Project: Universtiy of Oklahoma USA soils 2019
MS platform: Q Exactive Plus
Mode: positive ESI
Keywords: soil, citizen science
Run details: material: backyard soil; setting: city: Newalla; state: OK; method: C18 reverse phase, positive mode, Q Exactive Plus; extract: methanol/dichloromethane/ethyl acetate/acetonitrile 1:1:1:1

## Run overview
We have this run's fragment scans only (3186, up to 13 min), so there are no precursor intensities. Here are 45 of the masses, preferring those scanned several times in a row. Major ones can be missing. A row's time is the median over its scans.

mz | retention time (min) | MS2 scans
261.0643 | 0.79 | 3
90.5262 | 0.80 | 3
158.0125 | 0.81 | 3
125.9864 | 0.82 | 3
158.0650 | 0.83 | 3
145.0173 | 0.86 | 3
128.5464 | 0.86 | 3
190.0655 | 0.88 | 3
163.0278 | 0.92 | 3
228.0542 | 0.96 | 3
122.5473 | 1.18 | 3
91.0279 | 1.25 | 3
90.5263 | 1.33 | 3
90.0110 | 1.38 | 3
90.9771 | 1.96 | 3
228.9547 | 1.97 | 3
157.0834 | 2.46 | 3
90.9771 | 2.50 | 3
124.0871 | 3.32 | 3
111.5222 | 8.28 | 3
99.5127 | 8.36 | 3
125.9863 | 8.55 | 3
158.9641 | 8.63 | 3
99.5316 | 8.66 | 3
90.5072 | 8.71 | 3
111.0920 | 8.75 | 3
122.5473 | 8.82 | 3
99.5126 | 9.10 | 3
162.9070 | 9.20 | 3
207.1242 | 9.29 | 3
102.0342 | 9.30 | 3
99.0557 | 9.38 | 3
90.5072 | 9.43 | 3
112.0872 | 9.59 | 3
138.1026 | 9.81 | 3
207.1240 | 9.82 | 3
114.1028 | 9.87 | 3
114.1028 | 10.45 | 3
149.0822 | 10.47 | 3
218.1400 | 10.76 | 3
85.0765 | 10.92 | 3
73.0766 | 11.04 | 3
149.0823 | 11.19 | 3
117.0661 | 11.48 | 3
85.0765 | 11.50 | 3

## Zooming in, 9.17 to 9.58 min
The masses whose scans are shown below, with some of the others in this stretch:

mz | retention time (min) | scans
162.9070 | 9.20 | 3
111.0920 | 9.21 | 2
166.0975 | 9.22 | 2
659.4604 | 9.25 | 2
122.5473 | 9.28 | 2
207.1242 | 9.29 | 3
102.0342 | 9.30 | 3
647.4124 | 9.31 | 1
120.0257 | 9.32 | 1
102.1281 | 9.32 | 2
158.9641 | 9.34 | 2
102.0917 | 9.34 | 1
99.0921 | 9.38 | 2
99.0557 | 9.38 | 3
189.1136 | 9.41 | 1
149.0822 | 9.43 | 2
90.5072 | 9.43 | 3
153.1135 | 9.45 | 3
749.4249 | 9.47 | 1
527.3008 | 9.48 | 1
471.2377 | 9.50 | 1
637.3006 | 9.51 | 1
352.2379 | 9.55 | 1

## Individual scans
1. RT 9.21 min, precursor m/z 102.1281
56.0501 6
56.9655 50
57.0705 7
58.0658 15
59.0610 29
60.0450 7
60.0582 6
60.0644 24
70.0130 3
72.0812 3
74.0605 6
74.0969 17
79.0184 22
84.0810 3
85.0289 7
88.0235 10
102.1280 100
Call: Tentative composition C6H16N+.

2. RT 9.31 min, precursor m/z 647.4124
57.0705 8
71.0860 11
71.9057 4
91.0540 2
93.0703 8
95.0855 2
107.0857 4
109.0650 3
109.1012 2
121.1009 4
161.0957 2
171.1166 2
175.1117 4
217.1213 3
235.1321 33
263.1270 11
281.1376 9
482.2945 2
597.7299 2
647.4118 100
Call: Tentative composition C35H60NaO9+. A better scan would help confirm this.
Assigned peaks:
  647.4118 C35H60NaO9+ (precursor)
  217.1213 C12H18NaO2+
  175.1117 C12H15O+
  171.1166 C13H15+
  161.0957 C11H13O+
  121.1009 C9H13+
  109.1012 C8H13+
  109.0650 C7H9O+
  107.0857 C8H11+
  95.0855 C7H11+
  93.0703 C7H9+
  91.0540 C7H7+
  71.0860 C5H11+
  57.0705 C4H9+

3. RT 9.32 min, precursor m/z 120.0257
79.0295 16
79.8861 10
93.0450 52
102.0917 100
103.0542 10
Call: Unknown.

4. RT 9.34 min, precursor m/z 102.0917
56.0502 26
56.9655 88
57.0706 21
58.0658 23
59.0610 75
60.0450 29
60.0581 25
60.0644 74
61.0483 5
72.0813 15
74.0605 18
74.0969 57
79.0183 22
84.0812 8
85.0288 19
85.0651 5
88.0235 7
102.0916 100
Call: Ion formula C5H12NO+; adduct and structure open.

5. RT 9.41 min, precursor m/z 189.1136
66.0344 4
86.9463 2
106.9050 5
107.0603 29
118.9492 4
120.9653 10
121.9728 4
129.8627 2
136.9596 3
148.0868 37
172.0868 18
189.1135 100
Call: Ion formula C10H13N4+; adduct and structure open.
Assigned peaks:
  189.1135 C10H13N4+ (precursor)
  172.0868 C10H10N3+ (loss of NH3)
  148.0868 C8H10N3+ (loss of C2H3N)
  107.0603 C6H7N2+ (loss of C4H6N2)
  66.0344 C4H4N+ (loss of C6H9N3)

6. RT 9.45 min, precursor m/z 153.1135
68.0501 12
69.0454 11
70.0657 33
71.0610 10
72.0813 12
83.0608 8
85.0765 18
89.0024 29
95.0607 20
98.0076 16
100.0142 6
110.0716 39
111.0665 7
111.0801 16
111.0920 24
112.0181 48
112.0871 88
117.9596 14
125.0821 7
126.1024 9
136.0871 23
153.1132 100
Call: Ion formula C7H13N4+; adduct and structure open.
Assigned peaks:
  153.1132 C7H13N4+ (precursor)
  136.0871 C7H10N3+ (loss of NH3)
  126.1024 C6H12N3+ (loss of HCN)
  125.0821 C5H9N4+ (loss of C2H4)
  112.0871 C5H10N3+ (loss of C2H3N)
  111.0920 C6H11N2+ (loss of CH2N2)
  111.0665 C4H7N4+ (loss of C3H6)
  110.0716 C5H8N3+ (loss of C2H5N)
  95.0607 C5H7N2+ (loss of C2H6N2)
  85.0765 C4H9N2+ (loss of C3H4N2)
  83.0608 C4H7N2+ (loss of C3H6N2)
  72.0813 C4H10N+ (loss of C3H3N3)
  71.0610 C3H7N2+ (loss of C4H6N2)
  70.0657 C4H8N+ (loss of C3H5N3)
  69.0454 C3H5N2+ (loss of C4H8N2)
  68.0501 C4H6N+ (loss of C3H7N3)

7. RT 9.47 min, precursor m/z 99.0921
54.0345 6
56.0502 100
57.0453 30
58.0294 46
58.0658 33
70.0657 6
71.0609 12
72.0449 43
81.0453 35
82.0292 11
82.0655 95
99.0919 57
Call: Ion formula C5H11N2+; adduct and structure open.
Assigned peaks:
  99.0919 C5H11N2+ (precursor)
  82.0655 C5H8N+ (loss of NH3)
  71.0609 C3H7N2+ (loss of C2H4)
  70.0657 C4H8N+ (loss of CH3N)
  58.0658 C3H8N+ (loss of C2H3N)
  57.0453 C2H5N2+ (loss of C3H6)
  56.0502 C3H6N+ (loss of C2H5N)
  54.0345 C3H4N+ (loss of C2H7N)

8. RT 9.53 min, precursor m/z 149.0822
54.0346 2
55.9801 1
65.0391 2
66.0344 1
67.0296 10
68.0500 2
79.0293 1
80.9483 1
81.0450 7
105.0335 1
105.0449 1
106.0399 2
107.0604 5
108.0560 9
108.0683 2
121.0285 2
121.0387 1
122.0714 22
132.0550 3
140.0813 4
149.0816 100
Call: Ion formula C7H9N4+; adduct and structure open.
Assigned peaks:
  149.0816 C7H9N4+ (precursor)
  132.0550 C7H6N3+ (loss of NH3)
  122.0714 C6H8N3+ (loss of HCN)
  108.0683 C6H8N2+•
  108.0560 C5H6N3+ (loss of C2H3N)
  107.0604 C6H7N2+ (loss of CH2N2)
  106.0399 C5H4N3+ (loss of C2H5N)
  105.0449 C6H5N2+ (loss of CH4N2)
  81.0450 C4H5N2+ (loss of C3H4N2)
  79.0293 C4H3N2+ (loss of C3H6N2)
  68.0500 C4H6N+ (loss of C3H3N3)
  67.0296 C3H3N2+ (loss of C4H6N2)
  66.0344 C4H4N+ (loss of C3H5N3)
  65.0391 C5H5+ (loss of C2H4N4)
  54.0346 C3H4N+ (loss of C4H5N3)

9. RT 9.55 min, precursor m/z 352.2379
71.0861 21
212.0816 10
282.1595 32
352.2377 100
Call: [M+H]+ of C22H29N3O; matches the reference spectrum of n1c2ccccc2nn1-c1cc(C(C)(C)CC)cc(C(C)(C)CC)c1O.
Assigned peaks:
  352.2377 C22H30N3O+ (precursor)
  282.1595 C17H20N3O+ (loss of C5H10)
  212.0816 C12H10N3O+ (loss of C10H20)
  71.0861 C5H11+ from *C(C)(C)CC

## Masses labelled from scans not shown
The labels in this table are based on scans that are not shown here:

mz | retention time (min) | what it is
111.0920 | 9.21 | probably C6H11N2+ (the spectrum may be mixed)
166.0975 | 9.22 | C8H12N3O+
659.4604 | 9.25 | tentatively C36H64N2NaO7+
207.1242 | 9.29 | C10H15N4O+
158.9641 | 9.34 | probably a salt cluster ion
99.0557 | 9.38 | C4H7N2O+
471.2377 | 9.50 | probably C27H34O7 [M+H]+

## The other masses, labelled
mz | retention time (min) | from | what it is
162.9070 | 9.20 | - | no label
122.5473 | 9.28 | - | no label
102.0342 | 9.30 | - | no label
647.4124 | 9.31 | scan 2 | tentatively C35H60NaO9+
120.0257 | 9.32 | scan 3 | no label
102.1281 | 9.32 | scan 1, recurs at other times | tentatively C6H16N+ (perhaps background, or a peak's tail)
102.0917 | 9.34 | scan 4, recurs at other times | probably C5H12NO+ (perhaps background, or a peak's tail)
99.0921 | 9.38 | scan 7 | C5H11N2+
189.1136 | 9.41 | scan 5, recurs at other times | C10H13N4+ (perhaps background, or a peak's tail)
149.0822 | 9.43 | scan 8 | C7H9N4+
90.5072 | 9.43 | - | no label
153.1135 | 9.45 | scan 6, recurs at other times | C7H13N4+ (perhaps background, or a peak's tail)
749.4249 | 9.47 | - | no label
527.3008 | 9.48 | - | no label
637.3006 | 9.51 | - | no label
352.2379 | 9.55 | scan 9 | putatively CCC(C)(C)c1cc(-n2nc3ccccc3n2)c(O)c(C(C)(C)CC)c1, C22H29N3O [M+H]+, usually a lab contaminant